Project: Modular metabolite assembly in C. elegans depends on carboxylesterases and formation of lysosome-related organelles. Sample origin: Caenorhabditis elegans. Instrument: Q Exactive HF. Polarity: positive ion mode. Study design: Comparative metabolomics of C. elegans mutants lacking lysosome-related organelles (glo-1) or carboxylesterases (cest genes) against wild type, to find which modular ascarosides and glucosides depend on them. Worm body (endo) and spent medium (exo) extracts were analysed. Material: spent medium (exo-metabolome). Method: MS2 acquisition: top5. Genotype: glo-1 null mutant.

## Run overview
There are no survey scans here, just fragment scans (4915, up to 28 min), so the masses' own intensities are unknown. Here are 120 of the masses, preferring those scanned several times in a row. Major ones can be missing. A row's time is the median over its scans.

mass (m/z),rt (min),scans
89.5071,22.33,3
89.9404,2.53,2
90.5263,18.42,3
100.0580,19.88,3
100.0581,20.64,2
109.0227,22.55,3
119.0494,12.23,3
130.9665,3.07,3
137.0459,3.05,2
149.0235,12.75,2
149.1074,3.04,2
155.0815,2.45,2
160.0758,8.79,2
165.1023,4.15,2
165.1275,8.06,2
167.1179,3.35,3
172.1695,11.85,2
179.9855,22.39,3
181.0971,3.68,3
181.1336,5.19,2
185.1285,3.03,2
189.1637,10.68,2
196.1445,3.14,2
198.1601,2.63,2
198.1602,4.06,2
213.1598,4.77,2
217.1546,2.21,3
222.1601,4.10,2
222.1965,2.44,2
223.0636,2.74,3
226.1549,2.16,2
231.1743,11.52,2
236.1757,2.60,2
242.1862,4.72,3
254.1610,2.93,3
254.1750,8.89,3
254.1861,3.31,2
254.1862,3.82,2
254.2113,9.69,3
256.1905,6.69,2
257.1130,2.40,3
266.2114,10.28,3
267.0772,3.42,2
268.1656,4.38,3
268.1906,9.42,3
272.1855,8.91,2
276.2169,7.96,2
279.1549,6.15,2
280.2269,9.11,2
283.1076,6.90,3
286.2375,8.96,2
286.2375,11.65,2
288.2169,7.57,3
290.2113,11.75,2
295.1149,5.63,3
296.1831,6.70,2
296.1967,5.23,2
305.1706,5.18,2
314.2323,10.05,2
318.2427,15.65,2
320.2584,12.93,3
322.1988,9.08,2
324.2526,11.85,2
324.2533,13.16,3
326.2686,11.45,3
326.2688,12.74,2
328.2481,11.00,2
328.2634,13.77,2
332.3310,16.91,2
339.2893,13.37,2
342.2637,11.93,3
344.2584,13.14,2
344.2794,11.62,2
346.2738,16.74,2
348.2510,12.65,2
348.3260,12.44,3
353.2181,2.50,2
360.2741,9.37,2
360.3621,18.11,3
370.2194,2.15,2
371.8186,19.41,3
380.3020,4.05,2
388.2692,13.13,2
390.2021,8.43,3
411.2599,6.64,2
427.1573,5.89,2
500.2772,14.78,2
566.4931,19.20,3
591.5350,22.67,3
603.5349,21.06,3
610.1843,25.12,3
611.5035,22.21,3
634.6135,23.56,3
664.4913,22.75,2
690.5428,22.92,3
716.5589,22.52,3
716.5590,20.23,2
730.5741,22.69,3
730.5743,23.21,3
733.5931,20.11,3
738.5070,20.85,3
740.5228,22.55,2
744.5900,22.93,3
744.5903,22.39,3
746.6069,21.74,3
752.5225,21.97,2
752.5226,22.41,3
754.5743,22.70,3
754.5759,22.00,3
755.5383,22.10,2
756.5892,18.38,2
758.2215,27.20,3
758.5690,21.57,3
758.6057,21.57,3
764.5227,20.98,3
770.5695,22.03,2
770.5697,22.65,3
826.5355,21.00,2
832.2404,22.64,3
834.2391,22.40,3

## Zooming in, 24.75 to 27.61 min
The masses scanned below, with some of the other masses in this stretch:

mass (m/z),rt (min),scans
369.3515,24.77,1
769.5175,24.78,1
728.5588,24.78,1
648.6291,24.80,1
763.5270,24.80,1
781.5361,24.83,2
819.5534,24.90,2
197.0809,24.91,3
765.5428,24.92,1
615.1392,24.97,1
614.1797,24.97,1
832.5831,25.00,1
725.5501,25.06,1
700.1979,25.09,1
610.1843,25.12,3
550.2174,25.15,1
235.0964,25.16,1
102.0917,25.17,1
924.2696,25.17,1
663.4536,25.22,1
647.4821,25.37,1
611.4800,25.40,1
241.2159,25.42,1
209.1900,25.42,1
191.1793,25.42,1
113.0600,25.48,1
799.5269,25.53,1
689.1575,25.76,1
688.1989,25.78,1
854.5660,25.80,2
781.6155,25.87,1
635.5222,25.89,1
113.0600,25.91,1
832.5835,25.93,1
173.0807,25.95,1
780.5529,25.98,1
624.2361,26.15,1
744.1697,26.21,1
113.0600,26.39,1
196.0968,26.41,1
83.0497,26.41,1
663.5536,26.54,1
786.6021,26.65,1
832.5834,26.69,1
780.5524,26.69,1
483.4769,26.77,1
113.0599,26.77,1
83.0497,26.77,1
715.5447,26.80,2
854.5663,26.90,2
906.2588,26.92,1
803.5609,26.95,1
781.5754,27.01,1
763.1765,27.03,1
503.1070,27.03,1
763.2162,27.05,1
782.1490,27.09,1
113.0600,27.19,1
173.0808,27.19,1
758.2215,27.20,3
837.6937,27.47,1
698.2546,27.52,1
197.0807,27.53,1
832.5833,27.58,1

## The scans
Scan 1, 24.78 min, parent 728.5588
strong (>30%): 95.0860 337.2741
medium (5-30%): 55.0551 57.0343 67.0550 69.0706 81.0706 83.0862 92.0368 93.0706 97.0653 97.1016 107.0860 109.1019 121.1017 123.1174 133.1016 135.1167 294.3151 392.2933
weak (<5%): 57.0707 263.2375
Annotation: Ion formula C41H79NO7P+; adduct and structure open. Class: Glycerophospholipids.
Peak formulas, by exact mass:
  m/z 392.2933 C20H43NO4P+
  m/z 337.2741 C21H37O3+
  m/z 263.2375 C18H31O+
  m/z 135.1167 C10H15+
  m/z 133.1016 C10H13+
  m/z 123.1174 C9H15+
  m/z 121.1017 C9H13+
  m/z 109.1019 C8H13+
  m/z 107.0860 C8H11+
  m/z 97.1016 C7H13+
  m/z 97.0653 C6H9O+
  m/z 95.0860 C7H11+
  m/z 93.0706 C7H9+
  m/z 83.0862 C6H11+
  m/z 81.0706 C6H9+
  m/z 69.0706 C5H9+
  m/z 67.0550 C5H7+
  m/z 57.0707 C4H9+
  m/z 57.0343 C3H5O+
  m/z 55.0551 C4H7+

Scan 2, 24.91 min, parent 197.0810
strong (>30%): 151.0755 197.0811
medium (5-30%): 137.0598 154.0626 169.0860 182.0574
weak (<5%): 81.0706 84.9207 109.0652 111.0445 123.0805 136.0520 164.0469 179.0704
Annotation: Ion C10H13O4+, likely [M+H]+ of C10H12O4; structure open.
Ranked candidates for C10H12O4 [M+H]+:
  2,6-dimethoxy-3,5-dimethylcyclohexa-2,5-diene-1,4-dione, COC1=C(C)C(=O)C(C)=C(OC)C1=O, p=0.07
  Aurantiogliocladin, COC1=C(OC)C(=O)C(C)=C(C)C1=O, p=0.05
  4,5-dimethoxy-3,6-dimethylcyclohexa-3,5-diene-1,2-dione, COC1=C(C)C(=O)C(=O)C(C)=C1OC, p=0.04
  other, p=0.84
Peak formulas, by exact mass:
  m/z 197.0811 C10H13O4+ (precursor)
  m/z 182.0574 C9H10O4+•
  m/z 179.0704 C10H11O3+ (H2O lost)
  m/z 169.0860 C9H13O3+ (CO lost)
  m/z 164.0469 C9H8O3+•
  m/z 154.0626 C8H10O3+•
  m/z 151.0755 C9H11O2+ (CH2O2 lost)
  m/z 137.0598 C8H9O2+ (C2H4O2 lost)
  m/z 123.0805 C8H11O+ (C2H2O3 lost)
  m/z 111.0445 C6H7O2+ (C4H6O2 lost)
  m/z 109.0652 C7H9O+ (C3H4O3 lost)
  m/z 81.0706 C6H9+ (C4H4O4 lost)

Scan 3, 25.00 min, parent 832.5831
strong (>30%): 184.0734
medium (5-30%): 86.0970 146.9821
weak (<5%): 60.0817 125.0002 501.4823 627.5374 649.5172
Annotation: Ion C48H83NO8P+, likely [M+H]+ of C48H82NO8P; structure open. Class: Glycerophospholipids.
Peak formulas, by exact mass:
  m/z 184.0734 C5H15NO4P+
  m/z 86.0970 C5H12N+

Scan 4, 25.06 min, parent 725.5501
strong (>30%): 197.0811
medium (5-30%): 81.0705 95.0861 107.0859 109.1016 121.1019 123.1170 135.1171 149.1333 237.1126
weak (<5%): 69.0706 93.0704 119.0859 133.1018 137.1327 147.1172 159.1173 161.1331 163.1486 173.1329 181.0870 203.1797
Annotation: Ranked ion formulas (unconfirmed): C49H73O4+, score 0.67. Top candidate: [M+H]+ of C49H72O4. Under C49H73O4+: fragments: 237.1126 C13H17O4+, 203.1797 C15H23+, 197.0811 C10H13O4+, 173.1329 C13H17+, 161.1331 C12H17+, 149.1333 C11H17+, 147.1172 C11H15+, 135.1171 C10H15+, 123.1170 C9H15+, 121.1019 C9H13+, 109.1016 C8H13+, 107.0859 C8H11+, 95.0861 C7H11+, 93.0704 C7H9+, 81.0705 C6H9+.

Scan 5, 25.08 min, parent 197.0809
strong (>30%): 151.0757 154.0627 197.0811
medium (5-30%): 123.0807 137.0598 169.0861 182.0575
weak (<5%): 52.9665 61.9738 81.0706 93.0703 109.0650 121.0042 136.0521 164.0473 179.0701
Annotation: Ion formula C10H13O4+; adduct and structure open.
Peak formulas, by exact mass:
  m/z 197.0811 C10H13O4+ (precursor)
  m/z 182.0575 C9H10O4+•
  m/z 179.0701 C10H11O3+ (H2O lost)
  m/z 169.0861 C9H13O3+ (CO lost)
  m/z 154.0627 C8H10O3+•
  m/z 151.0757 C9H11O2+ (CH2O2 lost)
  m/z 137.0598 C8H9O2+ (C2H4O2 lost)
  m/z 123.0807 C8H11O+ (C2H2O3 lost)
  m/z 109.0650 C7H9O+ (C3H4O3 lost)
  m/z 93.0703 C7H9+ (C3H4O4 lost)
  m/z 81.0706 C6H9+ (C4H4O4 lost)

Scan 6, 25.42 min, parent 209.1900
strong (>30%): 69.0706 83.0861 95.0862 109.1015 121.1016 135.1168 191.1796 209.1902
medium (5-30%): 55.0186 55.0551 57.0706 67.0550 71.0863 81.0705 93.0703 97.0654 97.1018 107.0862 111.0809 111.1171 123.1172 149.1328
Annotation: Ion formula C14H25O+; adduct and structure open. Class: Fatty Acyls.
Peak formulas, by exact mass:
  m/z 209.1902 C14H25O+ (precursor)
  m/z 191.1796 C14H23+ (H2O lost)
  m/z 149.1328 C11H17+ (C3H8O lost)
  m/z 135.1168 C10H15+ (C4H10O lost)
  m/z 123.1172 C9H15+ (C5H10O lost)
  m/z 121.1016 C9H13+ (C5H12O lost)
  m/z 111.1171 C8H15+ (C6H10O lost)
  m/z 111.0809 C7H11O+ (C7H14 lost)
  m/z 109.1015 C8H13+ (C6H12O lost)
  m/z 107.0862 C8H11+ (C6H14O lost)
  m/z 97.1018 C7H13+ (C7H12O lost)
  m/z 97.0654 C6H9O+ (C8H16 lost)
  m/z 95.0862 C7H11+ (C7H14O lost)
  m/z 93.0703 C7H9+ (C7H16O lost)
  m/z 83.0861 C6H11+ (C8H14O lost)
  m/z 81.0705 C6H9+ (C8H16O lost)
  m/z 71.0863 C5H11+ (C9H14O lost)
  m/z 69.0706 C5H9+ (C9H16O lost)
  m/z 67.0550 C5H7+ (C9H18O lost)
  m/z 57.0706 C4H9+ (C10H16O lost)
  m/z 55.0551 C4H7+ (C10H18O lost)
  m/z 55.0186 C3H3O+ (C11H22 lost)

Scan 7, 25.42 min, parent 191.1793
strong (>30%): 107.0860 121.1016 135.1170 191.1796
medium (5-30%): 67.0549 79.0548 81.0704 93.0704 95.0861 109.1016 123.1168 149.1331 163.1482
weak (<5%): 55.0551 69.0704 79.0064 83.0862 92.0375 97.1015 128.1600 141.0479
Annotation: Ion formula C14H23+; adduct and structure open.
Peak formulas, by exact mass:
  m/z 191.1796 C14H23+ (precursor)
  m/z 163.1482 C12H19+ (C2H4 lost)
  m/z 149.1331 C11H17+ (C3H6 lost)
  m/z 135.1170 C10H15+ (C4H8 lost)
  m/z 123.1168 C9H15+ (C5H8 lost)
  m/z 121.1016 C9H13+ (C5H10 lost)
  m/z 109.1016 C8H13+ (C6H10 lost)
  m/z 107.0860 C8H11+ (C6H12 lost)
  m/z 97.1015 C7H13+ (C7H10 lost)
  m/z 95.0861 C7H11+ (C7H12 lost)
  m/z 93.0704 C7H9+ (C7H14 lost)
  m/z 83.0862 C6H11+ (C8H12 lost)
  m/z 81.0704 C6H9+ (C8H14 lost)
  m/z 79.0548 C6H7+ (C8H16 lost)
  m/z 69.0704 C5H9+ (C9H14 lost)
  m/z 67.0549 C5H7+ (C9H16 lost)
  m/z 55.0551 C4H7+ (C10H16 lost)

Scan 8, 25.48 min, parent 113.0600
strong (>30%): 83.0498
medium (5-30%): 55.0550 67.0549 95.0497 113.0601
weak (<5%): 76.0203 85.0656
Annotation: Ion formula C6H9O2+; adduct and structure open.
Peak formulas, by exact mass:
  m/z 113.0601 C6H9O2+ (precursor)
  m/z 95.0497 C6H7O+ (H2O lost)
  m/z 85.0656 C5H9O+ (CO lost)
  m/z 83.0498 C5H7O+ (CH2O lost)
  m/z 67.0549 C5H7+ (CH2O2 lost)
  m/z 55.0550 C4H7+ (C2H2O2 lost)

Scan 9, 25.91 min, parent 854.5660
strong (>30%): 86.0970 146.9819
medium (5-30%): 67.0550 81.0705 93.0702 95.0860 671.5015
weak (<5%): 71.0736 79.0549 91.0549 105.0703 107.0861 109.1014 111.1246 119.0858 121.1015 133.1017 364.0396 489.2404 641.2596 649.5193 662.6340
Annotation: Ion C48H82NNaO8P+, likely [M+Na]+ of C48H82NO8P; structure open. Class: Glycerophospholipids.
Peak formulas, by exact mass:
  m/z 671.5015 C36H73NaO7P+ (C12H9NO lost)
  m/z 146.9819 C2H5NaO4P+
  m/z 107.0861 C8H11+
  m/z 95.0860 C7H11+
  m/z 93.0702 C7H9+
  m/z 86.0970 C5H12N+
  m/z 81.0705 C6H9+
  m/z 67.0550 C5H7+

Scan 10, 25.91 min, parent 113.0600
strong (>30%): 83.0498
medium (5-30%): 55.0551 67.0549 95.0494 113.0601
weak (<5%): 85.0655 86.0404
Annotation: Ion formula C6H9O2+; adduct and structure open.
Peak formulas, by exact mass:
  m/z 113.0601 C6H9O2+ (precursor)
  m/z 95.0494 C6H7O+ (H2O lost)
  m/z 85.0655 C5H9O+ (CO lost)
  m/z 83.0498 C5H7O+ (CH2O lost)
  m/z 67.0549 C5H7+ (CH2O2 lost)
  m/z 55.0551 C4H7+ (C2H2O2 lost)

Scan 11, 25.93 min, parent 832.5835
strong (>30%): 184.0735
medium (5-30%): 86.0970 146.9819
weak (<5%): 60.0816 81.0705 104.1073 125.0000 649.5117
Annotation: Ion C48H83NO8P+, likely [M+H]+ of C48H82NO8P; structure open. Class: Glycerophospholipids.
Peak formulas, by exact mass:
  m/z 184.0735 C5H15NO4P+
  m/z 86.0970 C5H12N+

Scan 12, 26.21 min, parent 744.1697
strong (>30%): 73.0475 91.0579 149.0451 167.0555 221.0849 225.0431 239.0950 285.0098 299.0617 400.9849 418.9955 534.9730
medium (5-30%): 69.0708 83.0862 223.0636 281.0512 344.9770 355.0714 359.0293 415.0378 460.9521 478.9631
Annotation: Fragments with one fitting formula: 149.0451 C5H9O5+, 83.0862 C6H11+.

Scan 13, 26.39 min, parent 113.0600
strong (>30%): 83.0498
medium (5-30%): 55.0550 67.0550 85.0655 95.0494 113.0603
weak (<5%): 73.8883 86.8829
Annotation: Ion formula C6H9O2+; adduct and structure open.
Peak formulas, by exact mass:
  m/z 113.0603 C6H9O2+ (precursor)
  m/z 95.0494 C6H7O+ (H2O lost)
  m/z 85.0655 C5H9O+ (CO lost)
  m/z 83.0498 C5H7O+ (CH2O lost)
  m/z 67.0550 C5H7+ (CH2O2 lost)
  m/z 55.0550 C4H7+ (C2H2O2 lost)

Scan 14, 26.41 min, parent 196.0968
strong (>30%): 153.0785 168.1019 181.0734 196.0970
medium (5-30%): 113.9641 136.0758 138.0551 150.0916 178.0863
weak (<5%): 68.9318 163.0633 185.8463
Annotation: Ion C10H14NO3+, likely [M+H]+ of C10H13NO3; structure open.
Peak formulas, by exact mass:
  m/z 196.0970 C10H14NO3+ (precursor)
  m/z 181.0734 C9H11NO3+•
  m/z 178.0863 C10H12NO2+ (H2O lost)
  m/z 168.1019 C9H14NO2+ (CO lost)
  m/z 153.0785 C8H11NO2+•
  m/z 150.0916 C9H12NO+ (CH2O2 lost)
  m/z 138.0551 C7H8NO2+ (C3H6O lost)
  m/z 136.0758 C8H10NO+ (C2H4O2 lost)

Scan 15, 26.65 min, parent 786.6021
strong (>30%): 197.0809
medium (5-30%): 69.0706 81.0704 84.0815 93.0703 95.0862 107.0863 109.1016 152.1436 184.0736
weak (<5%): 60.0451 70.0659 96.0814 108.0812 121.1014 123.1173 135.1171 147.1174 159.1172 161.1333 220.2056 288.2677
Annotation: Fragments with one fitting formula: 152.1436 C10H18N+, 109.1016 C8H13+, 107.0863 C8H11+, 95.0862 C7H11+, 93.0703 C7H9+, 84.0815 C5H10N+, 81.0704 C6H9+, 69.0706 C5H9+.

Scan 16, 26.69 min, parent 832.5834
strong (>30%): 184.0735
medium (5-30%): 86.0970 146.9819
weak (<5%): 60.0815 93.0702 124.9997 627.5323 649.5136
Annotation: Ion C48H83NO8P+, likely [M+H]+ of C48H82NO8P; structure open.
Peak formulas, by exact mass:
  m/z 184.0735 C5H15NO4P+
  m/z 86.0970 C5H12N+

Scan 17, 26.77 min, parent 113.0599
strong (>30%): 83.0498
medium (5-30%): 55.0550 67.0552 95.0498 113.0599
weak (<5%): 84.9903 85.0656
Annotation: Ion formula C6H9O2+; adduct and structure open.
Peak formulas, by exact mass:
  m/z 113.0599 C6H9O2+ (precursor)
  m/z 95.0498 C6H7O+ (H2O lost)
  m/z 85.0656 C5H9O+ (CO lost)
  m/z 83.0498 C5H7O+ (CH2O lost)
  m/z 67.0552 C5H7+ (CH2O2 lost)
  m/z 55.0550 C4H7+ (C2H2O2 lost)

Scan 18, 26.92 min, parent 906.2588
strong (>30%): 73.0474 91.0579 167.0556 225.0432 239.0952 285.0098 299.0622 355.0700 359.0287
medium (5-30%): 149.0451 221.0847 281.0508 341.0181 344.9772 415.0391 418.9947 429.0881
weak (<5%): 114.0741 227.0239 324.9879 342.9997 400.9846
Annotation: Likely siloxane background ion.

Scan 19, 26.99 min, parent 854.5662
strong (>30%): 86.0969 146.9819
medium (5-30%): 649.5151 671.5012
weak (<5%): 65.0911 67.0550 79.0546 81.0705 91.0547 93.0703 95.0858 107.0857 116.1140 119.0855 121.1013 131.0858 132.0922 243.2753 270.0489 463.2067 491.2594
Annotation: Ion C48H82NNaO8P+, likely [M+Na]+ of C48H82NO8P; structure open. Class: Glycerophospholipids.
Peak formulas, by exact mass:
  m/z 671.5012 C36H73NaO7P+ (C12H9NO lost)
  m/z 146.9819 C2H5NaO4P+
  m/z 95.0858 C7H11+
  m/z 86.0969 C5H12N+
  m/z 81.0705 C6H9+

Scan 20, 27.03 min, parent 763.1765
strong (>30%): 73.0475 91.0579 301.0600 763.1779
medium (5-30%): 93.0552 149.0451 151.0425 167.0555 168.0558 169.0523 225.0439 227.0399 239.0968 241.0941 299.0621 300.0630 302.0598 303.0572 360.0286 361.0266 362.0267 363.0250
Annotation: Fragments with one fitting formula: 149.0451 C5H9O5+, 93.0552 C3H9O3+.

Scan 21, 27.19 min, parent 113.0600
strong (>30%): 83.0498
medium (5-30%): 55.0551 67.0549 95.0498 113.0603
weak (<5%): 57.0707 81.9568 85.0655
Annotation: Ion formula C6H9O2+; adduct and structure open.
Peak formulas, by exact mass:
  m/z 113.0603 C6H9O2+ (precursor)
  m/z 95.0498 C6H7O+ (H2O lost)
  m/z 85.0655 C5H9O+ (CO lost)
  m/z 83.0498 C5H7O+ (CH2O lost)
  m/z 67.0549 C5H7+ (CH2O2 lost)
  m/z 55.0551 C4H7+ (C2H2O2 lost)

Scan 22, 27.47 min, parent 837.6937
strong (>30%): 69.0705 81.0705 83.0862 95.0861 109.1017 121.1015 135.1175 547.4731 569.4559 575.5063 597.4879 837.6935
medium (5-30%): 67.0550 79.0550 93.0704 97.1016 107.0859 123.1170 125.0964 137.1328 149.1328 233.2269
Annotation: Ion formula probably C52H94NaO6+.
Peak formulas, by exact mass:
  m/z 837.6935 C52H94NaO6+ (precursor)
  m/z 597.4879 C37H66NaO4+
  m/z 575.5063 C37H67O4+
  m/z 569.4559 C35H62NaO4+
  m/z 233.2269 C17H29+
  m/z 149.1328 C11H17+
  m/z 137.1328 C10H17+
  m/z 135.1175 C10H15+
  m/z 125.0964 C8H13O+
  m/z 123.1170 C9H15+
  m/z 121.1015 C9H13+
  m/z 109.1017 C8H13+
  m/z 107.0859 C8H11+
  m/z 97.1016 C7H13+
  m/z 95.0861 C7H11+
  m/z 93.0704 C7H9+
  m/z 83.0862 C6H11+
  m/z 81.0705 C6H9+
  m/z 79.0550 C6H7+
  m/z 69.0705 C5H9+
  m/z 67.0550 C5H7+

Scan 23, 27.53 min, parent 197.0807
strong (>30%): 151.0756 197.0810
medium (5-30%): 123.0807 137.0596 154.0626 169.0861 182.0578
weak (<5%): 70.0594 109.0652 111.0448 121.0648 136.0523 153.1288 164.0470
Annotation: Ion C10H13O4+, likely [M+H]+ of C10H12O4; structure open.
Ranked candidates for C10H12O4 [M+H]+:
  2,6-dimethoxy-3,5-dimethylcyclohexa-2,5-diene-1,4-dione, COC1=C(C)C(=O)C(C)=C(OC)C1=O, p=0.07
  Aurantiogliocladin, COC1=C(OC)C(=O)C(C)=C(C)C1=O, p=0.05
  4,5-dimethoxy-3,6-dimethylcyclohexa-3,5-diene-1,2-dione, COC1=C(C)C(=O)C(=O)C(C)=C1OC, p=0.04
  other, p=0.84
Peak formulas, by exact mass:
  m/z 197.0810 C10H13O4+ (precursor)
  m/z 182.0578 C9H10O4+•
  m/z 169.0861 C9H13O3+ (CO lost)
  m/z 154.0626 C8H10O3+•
  m/z 151.0756 C9H11O2+ (CH2O2 lost)
  m/z 137.0596 C8H9O2+ (C2H4O2 lost)
  m/z 136.0523 C8H8O2+•
  m/z 123.0807 C8H11O+ (C2H2O3 lost)
  m/z 121.0648 C8H9O+ (C2H4O3 lost)
  m/z 111.0448 C6H7O2+ (C4H6O2 lost)
  m/z 109.0652 C7H9O+ (C3H4O3 lost)

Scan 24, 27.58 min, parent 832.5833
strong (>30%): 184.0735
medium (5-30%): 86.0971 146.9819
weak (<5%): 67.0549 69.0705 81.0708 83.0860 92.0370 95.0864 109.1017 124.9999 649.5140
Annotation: Ion C48H83NO8P+, likely [M+H]+ of C48H82NO8P; structure open. Class: Glycerophospholipids.
Peak formulas, by exact mass:
  m/z 184.0735 C5H15NO4P+
  m/z 86.0971 C5H12N+

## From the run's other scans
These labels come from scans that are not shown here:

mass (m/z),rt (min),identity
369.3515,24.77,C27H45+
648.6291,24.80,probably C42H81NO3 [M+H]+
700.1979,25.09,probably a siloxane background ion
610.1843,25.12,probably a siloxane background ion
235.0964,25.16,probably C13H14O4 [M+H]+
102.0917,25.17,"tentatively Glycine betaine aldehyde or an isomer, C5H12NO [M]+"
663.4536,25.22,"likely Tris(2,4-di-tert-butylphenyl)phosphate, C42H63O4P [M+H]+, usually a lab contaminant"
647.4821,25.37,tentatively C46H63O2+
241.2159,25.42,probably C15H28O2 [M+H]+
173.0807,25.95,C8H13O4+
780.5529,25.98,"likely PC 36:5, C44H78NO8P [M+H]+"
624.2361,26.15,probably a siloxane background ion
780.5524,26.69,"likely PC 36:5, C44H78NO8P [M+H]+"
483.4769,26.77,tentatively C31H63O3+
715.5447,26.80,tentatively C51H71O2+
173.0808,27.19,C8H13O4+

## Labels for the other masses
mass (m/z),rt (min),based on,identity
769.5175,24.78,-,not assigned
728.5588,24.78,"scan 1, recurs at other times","C41H79NO7P+ (perhaps background, or a peak's tail)"
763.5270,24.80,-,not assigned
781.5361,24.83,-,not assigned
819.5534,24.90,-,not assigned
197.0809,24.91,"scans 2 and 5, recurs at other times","probably C10H12O4 [M+H]+ (perhaps background, or a peak's tail)"
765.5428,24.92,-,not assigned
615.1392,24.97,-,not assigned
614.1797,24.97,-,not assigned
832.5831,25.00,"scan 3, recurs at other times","probably C48H82NO8P [M+H]+ (perhaps background, or a peak's tail)"
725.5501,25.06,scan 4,not assigned
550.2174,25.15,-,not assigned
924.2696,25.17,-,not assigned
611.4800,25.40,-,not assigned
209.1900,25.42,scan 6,C14H25O+
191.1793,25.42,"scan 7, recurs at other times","C14H23+ (perhaps background, or a peak's tail)"
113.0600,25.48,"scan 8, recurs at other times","C6H9O2+ (perhaps background, or a peak's tail)"
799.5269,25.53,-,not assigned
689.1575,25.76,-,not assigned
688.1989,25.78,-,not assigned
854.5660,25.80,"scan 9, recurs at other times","probably C48H82NO8P [M+Na]+ (perhaps background, or a peak's tail)"
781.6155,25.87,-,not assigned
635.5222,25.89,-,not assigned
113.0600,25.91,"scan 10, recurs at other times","C6H9O2+ (perhaps background, or a peak's tail)"
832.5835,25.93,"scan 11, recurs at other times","probably C48H82NO8P [M+H]+ (perhaps background, or a peak's tail)"
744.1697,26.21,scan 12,not assigned
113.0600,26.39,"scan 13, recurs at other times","C6H9O2+ (perhaps background, or a peak's tail)"
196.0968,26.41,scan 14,probably C10H13NO3 [M+H]+
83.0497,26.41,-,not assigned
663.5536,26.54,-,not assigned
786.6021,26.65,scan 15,not assigned
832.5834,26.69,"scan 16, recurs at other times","probably C48H82NO8P [M+H]+ (perhaps background, or a peak's tail)"
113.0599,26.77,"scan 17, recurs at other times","C6H9O2+ (perhaps background, or a peak's tail)"
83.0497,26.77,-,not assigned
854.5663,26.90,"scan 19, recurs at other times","probably C48H82NO8P [M+Na]+ (perhaps background, or a peak's tail)"
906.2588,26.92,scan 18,probably a siloxane background ion
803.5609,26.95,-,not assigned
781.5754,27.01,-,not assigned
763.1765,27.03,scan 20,not assigned
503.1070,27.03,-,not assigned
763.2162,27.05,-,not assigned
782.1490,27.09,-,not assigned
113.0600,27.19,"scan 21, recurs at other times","C6H9O2+ (perhaps background, or a peak's tail)"
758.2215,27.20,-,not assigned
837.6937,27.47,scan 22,tentatively C52H94NaO6+
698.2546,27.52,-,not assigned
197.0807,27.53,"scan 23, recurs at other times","probably C10H12O4 [M+H]+ (perhaps background, or a peak's tail)"
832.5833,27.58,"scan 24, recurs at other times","probably C48H82NO8P [M+H]+ (perhaps background, or a peak's tail)"